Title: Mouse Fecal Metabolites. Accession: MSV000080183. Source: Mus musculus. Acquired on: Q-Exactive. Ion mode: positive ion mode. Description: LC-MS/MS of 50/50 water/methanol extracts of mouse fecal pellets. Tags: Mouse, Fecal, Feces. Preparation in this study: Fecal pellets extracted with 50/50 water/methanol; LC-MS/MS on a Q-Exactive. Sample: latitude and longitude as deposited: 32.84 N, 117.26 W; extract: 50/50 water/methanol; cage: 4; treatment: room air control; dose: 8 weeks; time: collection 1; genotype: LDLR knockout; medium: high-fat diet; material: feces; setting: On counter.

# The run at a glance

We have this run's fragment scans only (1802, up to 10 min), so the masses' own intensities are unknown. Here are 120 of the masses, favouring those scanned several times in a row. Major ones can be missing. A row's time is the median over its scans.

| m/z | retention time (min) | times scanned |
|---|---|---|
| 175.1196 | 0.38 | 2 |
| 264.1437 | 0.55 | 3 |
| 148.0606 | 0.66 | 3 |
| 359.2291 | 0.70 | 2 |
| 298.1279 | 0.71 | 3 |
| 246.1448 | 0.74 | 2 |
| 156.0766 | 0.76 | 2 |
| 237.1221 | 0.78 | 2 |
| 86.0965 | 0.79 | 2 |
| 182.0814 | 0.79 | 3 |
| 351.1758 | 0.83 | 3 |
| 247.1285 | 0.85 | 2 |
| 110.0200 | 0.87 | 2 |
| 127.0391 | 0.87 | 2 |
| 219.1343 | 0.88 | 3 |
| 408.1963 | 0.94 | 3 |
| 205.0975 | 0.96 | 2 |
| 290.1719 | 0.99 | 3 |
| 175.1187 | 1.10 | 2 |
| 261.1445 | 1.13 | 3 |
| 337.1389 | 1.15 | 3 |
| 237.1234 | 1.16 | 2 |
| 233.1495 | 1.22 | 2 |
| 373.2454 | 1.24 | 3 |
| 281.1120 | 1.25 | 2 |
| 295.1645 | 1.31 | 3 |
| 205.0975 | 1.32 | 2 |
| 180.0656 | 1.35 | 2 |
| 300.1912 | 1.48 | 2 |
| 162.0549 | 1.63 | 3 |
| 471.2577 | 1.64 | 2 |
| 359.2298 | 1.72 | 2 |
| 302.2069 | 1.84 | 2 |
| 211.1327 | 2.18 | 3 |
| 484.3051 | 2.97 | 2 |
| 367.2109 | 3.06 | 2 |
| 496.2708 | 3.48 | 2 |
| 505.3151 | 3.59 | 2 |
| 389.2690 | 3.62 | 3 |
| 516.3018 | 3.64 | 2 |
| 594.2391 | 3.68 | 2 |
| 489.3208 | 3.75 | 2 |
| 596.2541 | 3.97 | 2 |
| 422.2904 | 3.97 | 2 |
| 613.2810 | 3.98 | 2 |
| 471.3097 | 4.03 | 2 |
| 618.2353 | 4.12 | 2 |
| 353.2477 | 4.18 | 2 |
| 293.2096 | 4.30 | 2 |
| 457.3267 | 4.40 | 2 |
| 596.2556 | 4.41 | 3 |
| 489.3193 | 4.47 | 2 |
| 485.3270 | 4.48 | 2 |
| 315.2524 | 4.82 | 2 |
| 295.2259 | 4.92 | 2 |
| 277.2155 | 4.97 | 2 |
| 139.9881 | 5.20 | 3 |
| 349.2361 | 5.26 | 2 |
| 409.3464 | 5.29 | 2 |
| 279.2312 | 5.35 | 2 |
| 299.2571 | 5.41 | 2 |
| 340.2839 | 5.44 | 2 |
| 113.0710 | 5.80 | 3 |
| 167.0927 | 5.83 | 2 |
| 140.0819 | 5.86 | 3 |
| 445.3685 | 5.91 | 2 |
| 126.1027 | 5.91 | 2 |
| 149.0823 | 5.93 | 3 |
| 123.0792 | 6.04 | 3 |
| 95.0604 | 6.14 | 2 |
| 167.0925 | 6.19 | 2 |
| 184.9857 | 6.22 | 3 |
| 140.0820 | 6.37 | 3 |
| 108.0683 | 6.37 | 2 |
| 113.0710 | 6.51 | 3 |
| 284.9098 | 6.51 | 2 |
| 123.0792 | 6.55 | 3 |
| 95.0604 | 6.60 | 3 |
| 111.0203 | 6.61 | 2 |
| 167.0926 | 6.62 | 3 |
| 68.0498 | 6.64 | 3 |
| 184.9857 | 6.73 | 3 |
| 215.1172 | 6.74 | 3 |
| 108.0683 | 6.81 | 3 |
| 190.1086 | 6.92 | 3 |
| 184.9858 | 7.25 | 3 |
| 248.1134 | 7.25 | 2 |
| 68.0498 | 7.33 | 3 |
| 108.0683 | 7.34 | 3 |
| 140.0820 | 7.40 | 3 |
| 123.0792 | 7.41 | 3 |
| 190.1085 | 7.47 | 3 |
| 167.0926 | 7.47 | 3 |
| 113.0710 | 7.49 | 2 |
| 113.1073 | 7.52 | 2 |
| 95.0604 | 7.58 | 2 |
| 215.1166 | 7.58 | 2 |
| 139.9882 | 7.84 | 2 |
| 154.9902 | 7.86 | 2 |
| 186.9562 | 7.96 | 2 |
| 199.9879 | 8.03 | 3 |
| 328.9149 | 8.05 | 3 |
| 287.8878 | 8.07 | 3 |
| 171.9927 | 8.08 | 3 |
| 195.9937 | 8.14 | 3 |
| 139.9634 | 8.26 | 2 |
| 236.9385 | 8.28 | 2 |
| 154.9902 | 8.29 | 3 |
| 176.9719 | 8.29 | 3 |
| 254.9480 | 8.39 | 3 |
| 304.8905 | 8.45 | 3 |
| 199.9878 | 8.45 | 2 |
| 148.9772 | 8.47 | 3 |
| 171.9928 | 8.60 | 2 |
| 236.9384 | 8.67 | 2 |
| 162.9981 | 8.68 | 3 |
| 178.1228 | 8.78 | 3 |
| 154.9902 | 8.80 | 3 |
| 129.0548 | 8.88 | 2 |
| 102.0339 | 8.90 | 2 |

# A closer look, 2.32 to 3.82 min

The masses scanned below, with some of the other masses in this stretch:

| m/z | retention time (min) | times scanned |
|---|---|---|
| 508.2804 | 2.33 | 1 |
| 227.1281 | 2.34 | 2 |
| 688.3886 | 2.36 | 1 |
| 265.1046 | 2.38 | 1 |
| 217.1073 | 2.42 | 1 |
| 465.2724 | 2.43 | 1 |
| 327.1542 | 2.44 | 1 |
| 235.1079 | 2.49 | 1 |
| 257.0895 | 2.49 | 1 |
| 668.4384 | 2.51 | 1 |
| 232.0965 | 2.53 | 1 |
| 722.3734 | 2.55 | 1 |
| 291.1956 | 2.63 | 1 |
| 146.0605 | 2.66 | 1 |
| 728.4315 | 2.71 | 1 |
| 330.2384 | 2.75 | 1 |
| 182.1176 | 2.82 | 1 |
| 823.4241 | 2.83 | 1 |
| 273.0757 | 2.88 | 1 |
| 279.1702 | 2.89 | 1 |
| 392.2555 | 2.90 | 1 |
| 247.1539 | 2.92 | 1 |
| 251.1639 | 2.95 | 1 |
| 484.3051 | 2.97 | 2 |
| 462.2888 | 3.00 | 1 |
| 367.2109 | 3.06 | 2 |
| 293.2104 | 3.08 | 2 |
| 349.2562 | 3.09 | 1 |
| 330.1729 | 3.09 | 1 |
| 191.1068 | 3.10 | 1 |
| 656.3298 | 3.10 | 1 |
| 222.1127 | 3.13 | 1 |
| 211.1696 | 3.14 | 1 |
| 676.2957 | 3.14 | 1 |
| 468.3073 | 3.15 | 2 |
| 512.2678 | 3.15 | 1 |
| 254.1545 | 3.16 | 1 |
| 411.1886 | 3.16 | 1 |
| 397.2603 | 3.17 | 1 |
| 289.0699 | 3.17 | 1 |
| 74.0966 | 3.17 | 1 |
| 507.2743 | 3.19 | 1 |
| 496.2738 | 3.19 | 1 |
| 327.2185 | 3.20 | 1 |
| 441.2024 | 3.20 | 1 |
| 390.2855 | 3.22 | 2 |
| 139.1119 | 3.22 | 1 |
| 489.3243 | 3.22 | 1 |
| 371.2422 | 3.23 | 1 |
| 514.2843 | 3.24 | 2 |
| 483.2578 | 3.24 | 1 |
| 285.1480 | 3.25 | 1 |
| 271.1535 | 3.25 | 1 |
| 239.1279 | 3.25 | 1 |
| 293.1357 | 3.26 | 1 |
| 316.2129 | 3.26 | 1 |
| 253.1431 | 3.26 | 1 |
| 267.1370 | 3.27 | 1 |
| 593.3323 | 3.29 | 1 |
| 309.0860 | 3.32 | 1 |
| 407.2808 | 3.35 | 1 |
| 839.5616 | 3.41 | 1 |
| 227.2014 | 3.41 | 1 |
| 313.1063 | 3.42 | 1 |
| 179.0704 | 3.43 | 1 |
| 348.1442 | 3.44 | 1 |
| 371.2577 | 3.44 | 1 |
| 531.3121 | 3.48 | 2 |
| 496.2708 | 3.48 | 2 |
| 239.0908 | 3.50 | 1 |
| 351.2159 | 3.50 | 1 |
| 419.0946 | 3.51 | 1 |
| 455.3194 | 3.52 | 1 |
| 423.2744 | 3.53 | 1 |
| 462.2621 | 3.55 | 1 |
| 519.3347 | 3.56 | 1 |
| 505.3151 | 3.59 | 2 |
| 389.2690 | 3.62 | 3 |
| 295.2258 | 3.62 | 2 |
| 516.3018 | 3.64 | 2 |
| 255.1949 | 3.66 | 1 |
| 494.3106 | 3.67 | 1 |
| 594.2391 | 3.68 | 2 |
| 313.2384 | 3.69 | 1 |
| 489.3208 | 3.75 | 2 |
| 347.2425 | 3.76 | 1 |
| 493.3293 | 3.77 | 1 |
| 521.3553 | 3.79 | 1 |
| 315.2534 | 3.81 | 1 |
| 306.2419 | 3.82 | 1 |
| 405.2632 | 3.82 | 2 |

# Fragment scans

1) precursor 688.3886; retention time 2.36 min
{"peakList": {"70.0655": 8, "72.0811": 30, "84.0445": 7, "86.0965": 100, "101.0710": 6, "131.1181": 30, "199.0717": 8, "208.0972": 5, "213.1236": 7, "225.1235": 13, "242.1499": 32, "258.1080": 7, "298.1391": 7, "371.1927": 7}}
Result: Ion C30H54N7O11+, likely [M+H]+ of C30H53N7O11; structure open. Confidence 0.76.
Assigned peaks: 70.0655: C4H8N+; 72.0811: C4H10N+; 84.0445: C4H6NO+; 86.0965: C5H12N+; 101.0710: C4H9N2O+; 131.1181: C6H15N2O+; 208.0972: C11H14NO3+; 213.1236: C10H17N2O3+; 225.1235: C11H17N2O3+; 242.1499: C11H20N3O3+

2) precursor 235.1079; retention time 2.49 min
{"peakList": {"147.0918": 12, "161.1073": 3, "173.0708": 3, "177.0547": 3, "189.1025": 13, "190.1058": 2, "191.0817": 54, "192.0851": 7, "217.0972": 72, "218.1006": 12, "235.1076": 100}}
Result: [M+H]+ of C12H14N2O3; best candidate, uncertain: 4-(2-hydroxyethyl)-6,7-dimethyl-1H-quinoxaline-2,3-dione, Cc1cc2[nH]c(=O)c(=O)n(CCO)c2cc1C. Confidence 0.56.
Assigned peaks: 147.0918: C9H11N2+ loss of C3H4O3; 161.1073: C10H13N2+ loss of C2H2O3; 173.0708: C10H9N2O+ loss of C2H6O2; 189.1025: C11H13N2O+ loss of CH2O2; 191.0817: C10H11N2O2+ loss of C2H4O; 217.0972: C12H13N2O2+ loss of H2O; 235.1076: C12H15N2O3+ precursor
Ranked candidates for C12H14N2O3 [M+H]+: 4-(2-hydroxyethyl)-6,7-dimethyl-1H-quinoxaline-2,3-dione, Cc1cc2[nH]c(=O)c(=O)n(CCO)c2cc1C, p=0.56; something else, p=0.44

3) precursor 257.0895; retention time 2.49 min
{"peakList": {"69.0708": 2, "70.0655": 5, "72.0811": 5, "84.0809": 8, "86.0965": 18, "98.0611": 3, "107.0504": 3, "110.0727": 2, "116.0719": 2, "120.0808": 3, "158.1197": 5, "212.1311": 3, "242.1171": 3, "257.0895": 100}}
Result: Elutes with scan 2, and together they fit one molecule, C12H14N2O3, as [M+H]+ there and [M+Na]+ here. The ion is then C12H14N2NaO3+.
Assigned peaks: 69.0708: C5H9+ loss of C7H5N2NaO3; 70.0655: C4H8N+ loss of C8H6NNaO3; 72.0811: C4H10N+ loss of C8H4NNaO3; 84.0809: C5H10N+ loss of C7H4NNaO3; 98.0611: C5H8NO+ loss of C7H6NNaO2; 107.0504: C7H7O+ loss of C5H7N2NaO2; 116.0719: C5H10NO2+ loss of C7H4NNaO; 120.0808: C8H10N+ loss of C4H4NNaO3; 257.0895: C12H14N2NaO3+ precursor

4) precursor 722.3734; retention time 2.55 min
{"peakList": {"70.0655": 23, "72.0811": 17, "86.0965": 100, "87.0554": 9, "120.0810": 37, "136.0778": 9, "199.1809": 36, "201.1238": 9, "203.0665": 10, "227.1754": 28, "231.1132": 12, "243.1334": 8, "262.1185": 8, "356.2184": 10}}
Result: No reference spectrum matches. No confident formula. By mass alone: 120.0810 C8H10N+, 87.0554 C3H7N2O+, 86.0965 C5H12N+, 72.0811 C4H10N+, 70.0655 C4H8N+.

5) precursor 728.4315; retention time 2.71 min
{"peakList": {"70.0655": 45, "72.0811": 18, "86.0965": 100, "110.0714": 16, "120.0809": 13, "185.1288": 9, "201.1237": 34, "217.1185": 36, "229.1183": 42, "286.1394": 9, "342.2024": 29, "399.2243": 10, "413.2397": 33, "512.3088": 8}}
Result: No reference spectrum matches. No confident formula. By mass alone: 120.0809 C8H10N+, 86.0965 C5H12N+, 72.0811 C4H10N+, 70.0655 C4H8N+.

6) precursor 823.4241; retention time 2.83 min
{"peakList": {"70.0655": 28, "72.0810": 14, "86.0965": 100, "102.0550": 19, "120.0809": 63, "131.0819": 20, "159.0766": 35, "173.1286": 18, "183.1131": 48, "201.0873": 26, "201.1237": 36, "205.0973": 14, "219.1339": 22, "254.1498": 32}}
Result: Tentative composition C37H59N8O13+. Confidence 0.78.
Assigned peaks: 70.0655: C4H8N+; 72.0810: C4H10N+; 86.0965: C5H12N+; 102.0550: C4H8NO2+; 120.0809: C8H10N+; 131.0819: C5H11N2O2+; 159.0766: C6H11N2O3+; 173.1286: C8H17N2O2+; 183.1131: C9H15N2O2+; 201.1237: C9H17N2O3+; 205.0973: C11H13N2O2+; 254.1498: C12H20N3O3+

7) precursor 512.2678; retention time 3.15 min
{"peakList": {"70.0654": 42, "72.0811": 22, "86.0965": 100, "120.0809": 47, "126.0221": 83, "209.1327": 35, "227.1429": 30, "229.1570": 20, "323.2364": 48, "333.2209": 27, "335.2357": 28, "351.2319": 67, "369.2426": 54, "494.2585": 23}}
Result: Tentative composition C26H42NO7S+. Confidence 0.69. Class: Steroids and steroid derivatives.
Assigned peaks: 70.0654: C4H8N+; 72.0811: C4H10N+; 86.0965: C5H12N+; 120.0809: C8H10N+; 126.0221: C2H8NO3S+; 209.1327: C16H17+; 227.1429: C16H19O+; 229.1570: C16H21O+; 323.2364: C23H31O+; 333.2209: C24H29O+; 335.2357: C24H31O+; 351.2319: C24H31O2+; 369.2426: C24H33O3+; 494.2585: C26H40NO6S+ loss of H2O

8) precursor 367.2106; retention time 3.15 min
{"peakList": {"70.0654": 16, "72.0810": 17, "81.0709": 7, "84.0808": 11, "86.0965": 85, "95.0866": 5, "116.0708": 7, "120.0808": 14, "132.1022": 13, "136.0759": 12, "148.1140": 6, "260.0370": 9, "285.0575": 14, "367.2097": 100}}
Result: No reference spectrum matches. No confident formula. By mass alone: 120.0808 C8H10N+, 116.0708 C5H10NO2+, 95.0866 C7H11+, 86.0965 C5H12N+, 84.0808 C5H10N+, 81.0709 C6H9+, 72.0810 C4H10N+, 70.0654 C4H8N+.

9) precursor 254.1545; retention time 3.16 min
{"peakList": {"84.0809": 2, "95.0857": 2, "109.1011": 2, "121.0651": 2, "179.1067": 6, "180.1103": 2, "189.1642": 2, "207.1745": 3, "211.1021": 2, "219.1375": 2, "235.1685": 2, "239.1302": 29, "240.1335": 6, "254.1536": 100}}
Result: Tentative composition C17H20NO+. Confidence 0.74.
Assigned peaks: 84.0809: C5H10N+ loss of C12H10O; 95.0857: C7H11+ loss of C10H9NO; 109.1011: C8H13+ loss of C9H7NO; 121.0651: C8H9O+ loss of C9H11N; 254.1536: C17H20NO+ precursor

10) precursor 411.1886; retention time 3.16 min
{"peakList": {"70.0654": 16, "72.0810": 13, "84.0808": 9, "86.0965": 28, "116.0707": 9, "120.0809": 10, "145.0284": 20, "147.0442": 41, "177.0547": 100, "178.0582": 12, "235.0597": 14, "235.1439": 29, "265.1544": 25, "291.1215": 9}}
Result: [M+H]+ of C23H26N2O5; best candidate, uncertain: COc1cc(C=CC(=O)NCCCCNC(=O)C=Cc2ccc(O)cc2)ccc1O. Confidence 0.59. Class: Cinnamic acids and derivatives.
Assigned peaks: 70.0654: C4H8N+; 72.0810: C4H10N+; 84.0808: C5H10N+; 86.0965: C5H12N+; 116.0707: C5H10NO2+; 120.0809: C8H10N+; 145.0284: C9H5O2+; 147.0442: C9H7O2+; 177.0547: C10H9O3+; 235.0597: C12H11O5+ loss of C11H16N2; 235.1439: C13H19N2O2+ loss of C10H8O3; 265.1544: C14H21N2O3+ loss of C9H6O2; 291.1215: C16H19O5+ loss of C7H8N2
Ranked candidates for C23H26N2O5 [M+H]+: COc1cc(C=CC(=O)NCCCCNC(=O)C=Cc2ccc(O)cc2)ccc1O, p=0.59; Coumaroyl feruloylputrescine, COc1cc(C=CC(=O)N(CCCCN)C(=O)C=Cc2ccc(O)cc2)ccc1O, p=0.09; something else, p=0.32

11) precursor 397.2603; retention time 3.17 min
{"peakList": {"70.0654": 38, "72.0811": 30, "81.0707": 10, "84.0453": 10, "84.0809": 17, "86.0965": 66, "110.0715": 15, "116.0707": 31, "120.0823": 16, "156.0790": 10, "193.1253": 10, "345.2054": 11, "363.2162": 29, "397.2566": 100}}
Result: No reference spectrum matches. No confident formula. By mass alone: 116.0707 C5H10NO2+, 86.0965 C5H12N+, 84.0809 C5H10N+, 84.0453 C4H6NO+, 81.0707 C6H9+, 72.0811 C4H10N+, 70.0654 C4H8N+.

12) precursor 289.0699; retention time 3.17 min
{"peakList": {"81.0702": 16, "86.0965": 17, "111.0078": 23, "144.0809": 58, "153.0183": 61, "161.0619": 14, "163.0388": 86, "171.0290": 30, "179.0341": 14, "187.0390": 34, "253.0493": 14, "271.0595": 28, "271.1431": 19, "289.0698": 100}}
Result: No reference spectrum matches. Candidate ion formulas, none certain: C10H14ClN4O4+ 0.22. Neutral losses: H2O to 271.0595, 2 H2O to 253.0493. By mass alone: 111.0078 C5H3O3+, 86.0965 C5H12N+, 81.0702 C6H9+.

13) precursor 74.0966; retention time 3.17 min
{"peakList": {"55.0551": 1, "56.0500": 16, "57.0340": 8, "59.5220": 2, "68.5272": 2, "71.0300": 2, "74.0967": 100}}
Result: Tentative composition C4H12N+. This scan alone may not settle the call.

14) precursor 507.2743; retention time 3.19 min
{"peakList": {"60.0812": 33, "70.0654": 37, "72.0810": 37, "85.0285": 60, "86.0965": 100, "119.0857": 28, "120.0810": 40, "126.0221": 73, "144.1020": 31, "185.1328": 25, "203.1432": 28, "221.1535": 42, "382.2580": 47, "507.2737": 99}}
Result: Ion C23H43N2O8S+, likely [M+H]+ of C23H42N2O8S; structure open. Confidence 0.75.
Assigned peaks: 60.0812: C3H10N+; 70.0654: C4H8N+; 72.0810: C4H10N+; 85.0285: C4H5O2+; 86.0965: C5H12N+; 119.0857: C9H11+; 120.0810: C8H10N+; 126.0221: C2H8NO3S+; 144.1020: C7H14NO2+; 185.1328: C14H17+; 203.1432: C14H19O+; 221.1535: C14H21O2+; 382.2580: C21H36NO5+ loss of C2H7NO3S; 507.2737: C23H43N2O8S+ precursor
Ranked candidates for C23H42N2O8S [M+H]+: C[N+](C)(C)CC(CC(=O)[O-])OC(=O)CCCCCCCC=CCCCC(=O)NCCS(=O)(=O)O (in silico), p=0.11; something else, p=0.89

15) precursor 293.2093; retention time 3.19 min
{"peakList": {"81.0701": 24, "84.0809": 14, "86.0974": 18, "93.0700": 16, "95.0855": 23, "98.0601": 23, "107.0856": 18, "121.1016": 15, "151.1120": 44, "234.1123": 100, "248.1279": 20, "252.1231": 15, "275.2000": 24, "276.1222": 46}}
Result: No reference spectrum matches. No confident formula. Neutral losses: H2O to 275.2000. By mass alone: 121.1016 C9H13+, 107.0856 C8H11+, 95.0855 C7H11+, 93.0700 C7H9+, 86.0974 C5H12N+, 84.0809 C5H10N+, 81.0701 C6H9+.

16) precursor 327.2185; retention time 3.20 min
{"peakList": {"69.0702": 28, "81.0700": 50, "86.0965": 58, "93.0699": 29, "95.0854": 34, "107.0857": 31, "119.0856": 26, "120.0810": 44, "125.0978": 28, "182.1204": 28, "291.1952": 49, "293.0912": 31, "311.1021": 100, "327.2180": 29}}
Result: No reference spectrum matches. No confident formula. By mass alone: 120.0810 C8H10N+, 119.0856 C9H11+, 107.0857 C8H11+, 95.0854 C7H11+, 93.0699 C7H9+, 86.0965 C5H12N+, 81.0700 C6H9+, 69.0702 C5H9+.

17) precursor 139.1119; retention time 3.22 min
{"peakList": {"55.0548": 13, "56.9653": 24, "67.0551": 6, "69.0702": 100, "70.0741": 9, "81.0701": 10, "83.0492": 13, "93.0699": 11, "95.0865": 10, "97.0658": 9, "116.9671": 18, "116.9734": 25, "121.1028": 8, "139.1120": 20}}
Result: Ion C9H15O+, likely [M+H]+ of C9H14O; structure open. Confidence 0.71.
Assigned peaks: 55.0548: C4H7+ loss of C5H8O; 67.0551: C5H7+ loss of C4H8O; 69.0702: C5H9+ loss of C4H6O; 81.0701: C6H9+ loss of C3H6O; 83.0492: C5H7O+ loss of C4H8; 93.0699: C7H9+ loss of C2H6O; 95.0865: C7H11+ loss of C2H4O; 97.0658: C6H9O+ loss of C3H6; 139.1120: C9H15O+ precursor
Ranked candidates for C9H14O [M+H]+: Trans,cis-2,6-Nonadienal, CCC=CCCC=CC=O, p=0.06; 2-prop-2-enylcyclohexan-1-one, C=CCC1CCCCC1=O, p=0.04; something else, p=0.90

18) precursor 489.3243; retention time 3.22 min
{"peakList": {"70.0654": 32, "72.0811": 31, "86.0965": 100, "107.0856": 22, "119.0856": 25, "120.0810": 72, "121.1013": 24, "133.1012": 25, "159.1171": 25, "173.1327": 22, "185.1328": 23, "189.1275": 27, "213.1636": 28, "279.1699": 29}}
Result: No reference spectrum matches. No confident formula. By mass alone: 173.1327 C13H17+, 159.1171 C12H15+, 133.1012 C10H13+, 121.1013 C9H13+, 120.0810 C8H10N+, 119.0856 C9H11+, 107.0856 C8H11+, 86.0965 C5H12N+, 72.0811 C4H10N+, 70.0654 C4H8N+.

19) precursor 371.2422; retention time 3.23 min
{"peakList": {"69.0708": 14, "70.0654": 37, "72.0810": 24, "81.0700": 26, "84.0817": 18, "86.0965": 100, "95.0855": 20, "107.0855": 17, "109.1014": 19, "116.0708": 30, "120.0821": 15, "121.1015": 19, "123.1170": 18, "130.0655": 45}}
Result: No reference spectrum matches. No confident formula. By mass alone: 130.0655 C9H8N+, 123.1170 C9H15+, 121.1015 C9H13+, 116.0708 C5H10NO2+, 109.1014 C8H13+, 107.0855 C8H11+, 95.0855 C7H11+, 86.0965 C5H12N+, 84.0817 C5H10N+, 81.0700 C6H9+, 72.0810 C4H10N+, 70.0654 C4H8N+, 69.0708 C5H9+.

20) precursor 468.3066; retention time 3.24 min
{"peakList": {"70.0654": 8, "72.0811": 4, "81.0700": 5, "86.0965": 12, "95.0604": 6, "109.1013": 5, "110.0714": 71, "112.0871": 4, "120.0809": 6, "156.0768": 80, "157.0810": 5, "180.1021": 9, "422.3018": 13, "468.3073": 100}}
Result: Tentative composition C24H42N3O6+. This scan alone may not settle the call. Confidence 0.72.
Assigned peaks: 70.0654: C4H8N+; 72.0811: C4H10N+; 81.0700: C6H9+; 86.0965: C5H12N+; 95.0604: C5H7N2+; 109.1013: C8H13+; 110.0714: C5H8N3+; 112.0871: C5H10N3+; 120.0809: C8H10N+; 156.0768: C6H10N3O2+; 180.1021: C10H14NO2+; 422.3018: C23H40N3O4+ loss of CH2O2; 468.3073: C24H42N3O6+ precursor

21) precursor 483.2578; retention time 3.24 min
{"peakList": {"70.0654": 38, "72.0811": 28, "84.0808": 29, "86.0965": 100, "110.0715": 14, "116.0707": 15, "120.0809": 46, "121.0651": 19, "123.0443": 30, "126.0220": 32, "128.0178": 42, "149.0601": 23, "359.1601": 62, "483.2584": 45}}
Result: Tentative composition C26H35N4O5+. Another ion of the same compound would help confirm this. Confidence 0.75.
Assigned peaks: 70.0654: C4H8N+; 72.0811: C4H10N+; 84.0808: C5H10N+; 86.0965: C5H12N+; 110.0715: C5H8N3+; 116.0707: C5H10NO2+; 120.0809: C8H10N+; 121.0651: C8H9O+; 123.0443: C7H7O2+; 149.0601: C9H9O2+; 359.1601: C19H23N2O5+ loss of C7H12N2; 483.2584: C26H35N4O5+ precursor

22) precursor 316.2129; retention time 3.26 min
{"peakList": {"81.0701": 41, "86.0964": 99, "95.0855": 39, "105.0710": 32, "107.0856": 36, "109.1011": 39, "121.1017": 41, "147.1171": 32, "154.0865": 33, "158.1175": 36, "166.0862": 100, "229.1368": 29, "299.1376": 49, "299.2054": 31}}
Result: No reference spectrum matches. No confident formula. By mass alone: 121.1017 C9H13+, 109.1011 C8H13+, 107.0856 C8H11+, 105.0710 C8H9+, 95.0855 C7H11+, 86.0964 C5H12N+, 81.0701 C6H9+.

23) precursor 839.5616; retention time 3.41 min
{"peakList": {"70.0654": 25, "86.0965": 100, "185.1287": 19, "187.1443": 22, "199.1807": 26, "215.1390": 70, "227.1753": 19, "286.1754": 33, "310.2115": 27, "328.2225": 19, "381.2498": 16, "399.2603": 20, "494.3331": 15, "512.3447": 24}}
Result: Tentative composition C41H75N8O10+. Confidence 0.52.
Assigned peaks: 70.0654: C4H8N+; 86.0965: C5H12N+; 185.1287: C9H17N2O2+; 187.1443: C9H19N2O2+; 199.1807: C11H23N2O+; 215.1390: C10H19N2O3+; 227.1753: C12H23N2O2+

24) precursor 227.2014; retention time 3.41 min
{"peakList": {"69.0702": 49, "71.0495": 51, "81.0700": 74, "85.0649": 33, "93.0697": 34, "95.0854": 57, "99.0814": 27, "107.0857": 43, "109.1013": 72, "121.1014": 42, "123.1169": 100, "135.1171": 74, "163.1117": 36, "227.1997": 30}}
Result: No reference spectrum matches. No confident formula. By mass alone: 123.1169 C9H15+, 109.1013 C8H13+, 99.0814 C6H11O+, 95.0854 C7H11+, 81.0700 C6H9+, 69.0702 C5H9+.

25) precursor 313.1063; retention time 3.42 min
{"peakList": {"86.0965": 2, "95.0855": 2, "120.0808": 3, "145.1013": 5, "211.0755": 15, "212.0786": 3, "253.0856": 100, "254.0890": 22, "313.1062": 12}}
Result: Tentative composition C18H17O5+. Confidence 0.63.
Assigned peaks: 145.1013: C11H13+ loss of C7H4O5; 211.0755: C14H11O2+ loss of C4H6O3; 253.0856: C16H13O3+ loss of C2H4O2; 313.1062: C18H17O5+ precursor
Ranked candidates for C18H16O5 [M+H]+: Combretastatin D-1, O=C1CCc2ccc(O)c(c2)Oc2ccc(cc2)C2OC2CO1, p=0.26; O=C1CCc2ccc(O)c(c2)Oc2cccc(c2)C2OC2CO1, p=0.04; something else, p=0.70

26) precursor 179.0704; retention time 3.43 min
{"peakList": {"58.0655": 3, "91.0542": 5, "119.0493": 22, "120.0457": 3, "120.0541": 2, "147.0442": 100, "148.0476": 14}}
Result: [M+H]+ of C10H10O3; best candidate, uncertain: Methyl 4-hydroxycinnamate, COC(=O)C=Cc1ccc(O)cc1. Confidence 0.66.
Assigned peaks: 91.0542: C7H7+ loss of C3H4O3; 119.0493: C8H7O+ loss of C2H4O2; 147.0442: C9H7O2+ loss of CH4O
Ranked candidates for C10H10O3 [M+H]+: Methyl 4-hydroxycinnamate, COC(=O)C=Cc1ccc(O)cc1, p=0.66; methyl (2E)-3-(3-hydroxyphenyl)acrylate, COC(=O)C=Cc1cccc(O)c1, p=0.04; something else, p=0.30

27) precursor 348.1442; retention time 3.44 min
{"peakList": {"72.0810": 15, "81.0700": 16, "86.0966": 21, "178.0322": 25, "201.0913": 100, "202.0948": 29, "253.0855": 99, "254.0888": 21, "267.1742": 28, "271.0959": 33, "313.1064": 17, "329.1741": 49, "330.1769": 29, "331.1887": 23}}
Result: Tentative composition C18H22NO6+. Confidence 0.87.
Assigned peaks: 81.0700: C6H9+; 201.0913: C13H13O2+ loss of C5H9NO4; 253.0855: C16H13O3+; 271.0959: C16H15O4+ loss of C2H7NO2; 313.1064: C18H17O5+ loss of H2O + NH3

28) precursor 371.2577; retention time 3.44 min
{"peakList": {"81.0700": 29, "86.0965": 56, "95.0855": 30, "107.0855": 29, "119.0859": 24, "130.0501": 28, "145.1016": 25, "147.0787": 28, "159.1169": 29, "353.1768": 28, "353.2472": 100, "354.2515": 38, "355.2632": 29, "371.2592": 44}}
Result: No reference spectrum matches. No confident formula. Neutral losses: H2O to 353.2472. By mass alone: 159.1169 C12H15+, 145.1016 C11H13+, 130.0501 C5H8NO3+, 119.0859 C9H11+, 107.0855 C8H11+, 95.0855 C7H11+, 86.0965 C5H12N+, 81.0700 C6H9+.

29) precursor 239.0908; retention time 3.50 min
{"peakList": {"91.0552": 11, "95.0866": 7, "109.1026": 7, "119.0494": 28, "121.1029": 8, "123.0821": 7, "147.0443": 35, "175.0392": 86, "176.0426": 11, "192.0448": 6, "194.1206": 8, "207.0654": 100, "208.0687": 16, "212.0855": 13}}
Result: Likely Methyl sinapate, COC(=O)C=Cc1cc(OC)c(O)c(OC)c1 (C12H14O5, [M+H]+). Confidence 0.72.
Assigned peaks: 91.0552: C7H7+ benzyl/tropylium; 95.0866: C7H11+ loss of C5H4O5; 109.1026: C8H13+ loss of C4H2O5; 119.0494: C8H7O+ loss of C4H8O4; 147.0443: C9H7O2+ coumaroyl acylium; 175.0392: C10H7O3+; 207.0654: C11H11O4+ loss of CH4O
Ranked candidates for C12H14O5 [M+H]+: Methyl sinapate, COC(=O)C=Cc1cc(OC)c(O)c(OC)c1, p=0.72; methyl 5-hydroxy-4-methoxy-2-(1-methoxyethenyl)benzoate, C=C(OC)c1cc(OC)c(O)cc1C(=O)OC, p=0.07; something else, p=0.21

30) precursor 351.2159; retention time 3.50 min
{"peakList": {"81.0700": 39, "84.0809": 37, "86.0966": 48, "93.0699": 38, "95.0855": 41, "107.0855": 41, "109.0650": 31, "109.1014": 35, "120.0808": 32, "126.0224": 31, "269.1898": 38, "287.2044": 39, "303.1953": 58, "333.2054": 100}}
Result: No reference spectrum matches. No confident formula. Neutral losses: H2O to 333.2054. By mass alone: 120.0808 C8H10N+, 109.1014 C8H13+, 107.0855 C8H11+, 95.0855 C7H11+, 93.0699 C7H9+, 86.0966 C5H12N+, 84.0809 C5H10N+, 81.0700 C6H9+.

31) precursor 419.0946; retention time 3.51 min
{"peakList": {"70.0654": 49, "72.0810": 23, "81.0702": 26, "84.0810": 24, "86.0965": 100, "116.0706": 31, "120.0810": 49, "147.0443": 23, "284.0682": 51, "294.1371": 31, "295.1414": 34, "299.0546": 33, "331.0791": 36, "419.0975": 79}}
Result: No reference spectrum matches. No confident formula. By mass alone: 120.0810 C8H10N+, 116.0706 C5H10NO2+, 86.0965 C5H12N+, 84.0810 C5H10N+, 81.0702 C6H9+, 72.0810 C4H10N+, 70.0654 C4H8N+.

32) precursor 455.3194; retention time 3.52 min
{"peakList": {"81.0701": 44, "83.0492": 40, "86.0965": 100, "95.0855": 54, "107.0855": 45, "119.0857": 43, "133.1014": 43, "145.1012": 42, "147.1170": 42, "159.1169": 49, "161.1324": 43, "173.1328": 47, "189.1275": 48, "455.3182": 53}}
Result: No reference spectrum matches. Candidate ion formulas, none certain: C23H43N4O5+ 0.09. By mass alone: 173.1328 C13H17+, 159.1169 C12H15+, 147.1170 C11H15+, 145.1012 C11H13+, 133.1014 C10H13+, 119.0857 C9H11+, 107.0855 C8H11+, 95.0855 C7H11+, 86.0965 C5H12N+, 81.0701 C6H9+.

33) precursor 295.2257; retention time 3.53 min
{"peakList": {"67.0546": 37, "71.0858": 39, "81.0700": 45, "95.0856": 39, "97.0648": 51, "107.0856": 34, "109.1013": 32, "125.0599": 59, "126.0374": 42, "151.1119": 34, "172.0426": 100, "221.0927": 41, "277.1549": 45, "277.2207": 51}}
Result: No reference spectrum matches. No confident formula. By mass alone: 109.1013 C8H13+, 107.0856 C8H11+, 95.0856 C7H11+, 81.0700 C6H9+, 71.0858 C5H11+, 67.0546 C5H7+.

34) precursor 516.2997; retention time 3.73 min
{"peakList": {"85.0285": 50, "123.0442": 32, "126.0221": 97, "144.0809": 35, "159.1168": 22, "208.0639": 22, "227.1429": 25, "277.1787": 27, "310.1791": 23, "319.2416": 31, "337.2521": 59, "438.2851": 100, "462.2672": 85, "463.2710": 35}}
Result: Ion C26H46NO7S+, likely [M+H]+ of C26H45NO7S; structure open. Confidence 0.89. Class: Steroids and steroid derivatives.
Assigned peaks: 85.0285: C4H5O2+; 123.0442: C7H7O2+; 126.0221: C2H8NO3S+; 144.0809: C10H10N+; 159.1168: C12H15+; 208.0639: C7H14NO4S+; 227.1429: C16H19O+; 277.1787: C17H25O3+; 319.2416: C24H31+; 337.2521: C24H33O+; 462.2672: C26H40NO4S+ loss of 3 H2O
Ranked candidates for C26H45NO7S [M+H]+: taurohyocholic acid, CC(CCC(=O)NCCS(=O)(=O)O)C1CCC2C3C(O)C(O)C4CC(O)CCC4(C)C3CCC12C, p=0.10; CC(CCC(=O)NCCS(=O)(=O)O)C1CCC2C3(O)CCC4CC(O)CCC4(C)C3CC(O)C12C, p=0.09; Taurocholic acid, CC(CCC(=O)NCCS(=O)(=O)O)C1CCC2C3C(O)CC4CC(O)CCC4(C)C3CC(O)C12C, p=0.04; something else, p=0.77

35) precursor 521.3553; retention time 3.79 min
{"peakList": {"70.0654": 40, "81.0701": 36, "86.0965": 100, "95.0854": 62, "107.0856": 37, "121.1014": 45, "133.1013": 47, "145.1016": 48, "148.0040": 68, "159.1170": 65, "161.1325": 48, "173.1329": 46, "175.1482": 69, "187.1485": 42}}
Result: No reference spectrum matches. No confident formula. By mass alone: 173.1329 C13H17+, 161.1325 C12H17+, 159.1170 C12H15+, 145.1016 C11H13+, 133.1013 C10H13+, 121.1014 C9H13+, 107.0856 C8H11+, 95.0854 C7H11+, 86.0965 C5H12N+, 81.0701 C6H9+, 70.0654 C4H8N+.

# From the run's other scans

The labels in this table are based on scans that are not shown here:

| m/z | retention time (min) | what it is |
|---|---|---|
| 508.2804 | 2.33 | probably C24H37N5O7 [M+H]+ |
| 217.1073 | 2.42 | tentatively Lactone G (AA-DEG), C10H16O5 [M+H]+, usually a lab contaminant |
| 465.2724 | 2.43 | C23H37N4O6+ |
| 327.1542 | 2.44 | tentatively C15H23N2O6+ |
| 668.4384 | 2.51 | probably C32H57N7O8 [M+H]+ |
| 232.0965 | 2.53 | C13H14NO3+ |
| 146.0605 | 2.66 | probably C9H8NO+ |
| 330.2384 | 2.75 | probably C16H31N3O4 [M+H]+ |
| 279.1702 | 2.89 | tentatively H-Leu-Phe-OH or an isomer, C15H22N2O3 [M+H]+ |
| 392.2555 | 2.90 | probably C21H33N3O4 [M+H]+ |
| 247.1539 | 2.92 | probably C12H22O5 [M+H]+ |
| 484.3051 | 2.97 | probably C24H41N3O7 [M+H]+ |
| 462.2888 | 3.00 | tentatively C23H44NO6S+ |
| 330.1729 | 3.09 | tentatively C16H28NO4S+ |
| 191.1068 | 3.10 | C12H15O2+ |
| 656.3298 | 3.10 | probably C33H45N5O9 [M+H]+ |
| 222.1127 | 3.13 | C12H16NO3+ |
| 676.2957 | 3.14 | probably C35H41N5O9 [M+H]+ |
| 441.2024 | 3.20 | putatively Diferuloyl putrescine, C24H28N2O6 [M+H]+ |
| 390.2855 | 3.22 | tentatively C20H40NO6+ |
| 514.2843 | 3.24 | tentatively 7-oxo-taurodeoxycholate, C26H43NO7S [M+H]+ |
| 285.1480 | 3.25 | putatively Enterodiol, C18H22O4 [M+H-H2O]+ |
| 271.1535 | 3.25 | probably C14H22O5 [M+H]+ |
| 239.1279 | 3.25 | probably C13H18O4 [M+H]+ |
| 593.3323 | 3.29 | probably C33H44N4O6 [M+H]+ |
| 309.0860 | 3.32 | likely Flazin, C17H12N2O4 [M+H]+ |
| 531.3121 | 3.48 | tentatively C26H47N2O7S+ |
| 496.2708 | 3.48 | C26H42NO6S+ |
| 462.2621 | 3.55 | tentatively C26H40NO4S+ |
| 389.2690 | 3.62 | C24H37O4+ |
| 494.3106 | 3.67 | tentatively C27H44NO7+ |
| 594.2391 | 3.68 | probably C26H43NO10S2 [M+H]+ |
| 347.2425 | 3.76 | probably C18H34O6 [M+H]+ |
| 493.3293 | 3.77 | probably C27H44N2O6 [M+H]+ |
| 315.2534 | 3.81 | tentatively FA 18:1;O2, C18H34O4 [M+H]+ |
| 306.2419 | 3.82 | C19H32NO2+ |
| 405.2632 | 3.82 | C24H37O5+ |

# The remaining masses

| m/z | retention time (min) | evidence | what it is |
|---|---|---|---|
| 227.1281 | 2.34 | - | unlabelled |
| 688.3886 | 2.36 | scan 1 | probably C30H53N7O11 [M+H]+ |
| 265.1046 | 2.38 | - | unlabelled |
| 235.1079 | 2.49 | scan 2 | tentatively 4-(2-hydroxyethyl)-6,7-dimethyl-1H-quinoxaline-2,3-dione, C12H14N2O3 [M+H]+ |
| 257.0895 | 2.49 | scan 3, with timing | probably [M+Na]+ of the molecule that gives 235.1079 (C12H14N2O3) |
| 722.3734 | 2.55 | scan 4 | unlabelled |
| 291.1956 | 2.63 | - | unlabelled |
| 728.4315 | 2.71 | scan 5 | unlabelled |
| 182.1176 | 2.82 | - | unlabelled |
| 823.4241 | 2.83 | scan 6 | tentatively C37H59N8O13+ |
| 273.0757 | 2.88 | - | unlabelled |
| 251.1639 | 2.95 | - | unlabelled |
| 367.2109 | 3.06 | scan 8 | unlabelled |
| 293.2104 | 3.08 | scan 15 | unlabelled |
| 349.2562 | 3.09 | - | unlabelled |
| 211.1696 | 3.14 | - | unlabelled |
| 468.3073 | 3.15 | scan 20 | tentatively C24H42N3O6+ |
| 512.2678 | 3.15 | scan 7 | tentatively C26H42NO7S+ |
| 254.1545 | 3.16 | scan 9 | tentatively C17H20NO+ |
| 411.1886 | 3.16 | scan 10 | tentatively COc1cc(C=CC(=O)NCCCCNC(=O)C=Cc2ccc(O)cc2)ccc1O, C23H26N2O5 [M+H]+ |
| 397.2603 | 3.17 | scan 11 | unlabelled |
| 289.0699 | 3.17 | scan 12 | unlabelled |
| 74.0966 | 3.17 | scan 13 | tentatively C4H12N+ |
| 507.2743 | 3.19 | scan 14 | probably C23H42N2O8S [M+H]+ |
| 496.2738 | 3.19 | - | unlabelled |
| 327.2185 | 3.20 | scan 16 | unlabelled |
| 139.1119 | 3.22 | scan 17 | probably C9H14O [M+H]+ |
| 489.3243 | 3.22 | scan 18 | unlabelled |
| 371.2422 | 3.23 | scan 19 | unlabelled |
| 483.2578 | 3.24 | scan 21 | tentatively C26H35N4O5+ |
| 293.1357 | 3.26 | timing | probably [M+Na]+ of the molecule that gives 271.1535 (C14H22O5) |
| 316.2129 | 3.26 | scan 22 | unlabelled |
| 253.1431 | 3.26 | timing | probably [M+H-H2O]+ of the molecule that gives 271.1535 (C14H22O5) |
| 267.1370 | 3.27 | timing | probably [M+H-2H2O]+ of the molecule that gives 285.1480 (putatively Enterodiol) |
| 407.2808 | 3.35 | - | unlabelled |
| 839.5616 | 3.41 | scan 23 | tentatively C41H75N8O10+ |
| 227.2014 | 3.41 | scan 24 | unlabelled |
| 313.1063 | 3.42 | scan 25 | tentatively C18H17O5+ |
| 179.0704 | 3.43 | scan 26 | tentatively Methyl 4-hydroxycinnamate, C10H10O3 [M+H]+ |
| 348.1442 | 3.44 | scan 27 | tentatively C18H22NO6+ |
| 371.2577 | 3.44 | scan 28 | unlabelled |
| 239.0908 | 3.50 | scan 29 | likely Methyl sinapate, C12H14O5 [M+H]+ |
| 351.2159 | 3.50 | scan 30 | unlabelled |
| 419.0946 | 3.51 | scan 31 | unlabelled |
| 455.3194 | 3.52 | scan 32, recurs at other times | unlabelled (perhaps background, or a peak's tail) |
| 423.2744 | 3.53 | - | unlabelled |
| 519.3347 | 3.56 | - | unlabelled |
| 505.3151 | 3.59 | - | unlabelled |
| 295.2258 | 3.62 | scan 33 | unlabelled |
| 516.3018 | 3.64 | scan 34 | probably C26H45NO7S [M+H]+ |
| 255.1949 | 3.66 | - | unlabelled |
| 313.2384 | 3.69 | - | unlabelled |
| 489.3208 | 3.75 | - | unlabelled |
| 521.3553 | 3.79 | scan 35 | unlabelled |

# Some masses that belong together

- At 2.49 min, 2 masses probably come from one molecule, tentatively 4-(2-hydroxyethyl)-6,7-dimethyl-1H-quinoxaline-2,3-dione (C12H14N2O3): 235.1079 [M+H]+ and 257.0895 [M+Na]+.
- At 3.25 min, 2 masses probably come from one molecule, putatively Enterodiol (C18H22O4): 285.1480 [M+H-H2O]+ and 267.1370 [M+H-2H2O]+.
- At 3.25 min, 3 masses probably come from one molecule, C14H22O5: 271.1535 [M+H]+, 293.1357 [M+Na]+ and 253.1431 [M+H-H2O]+.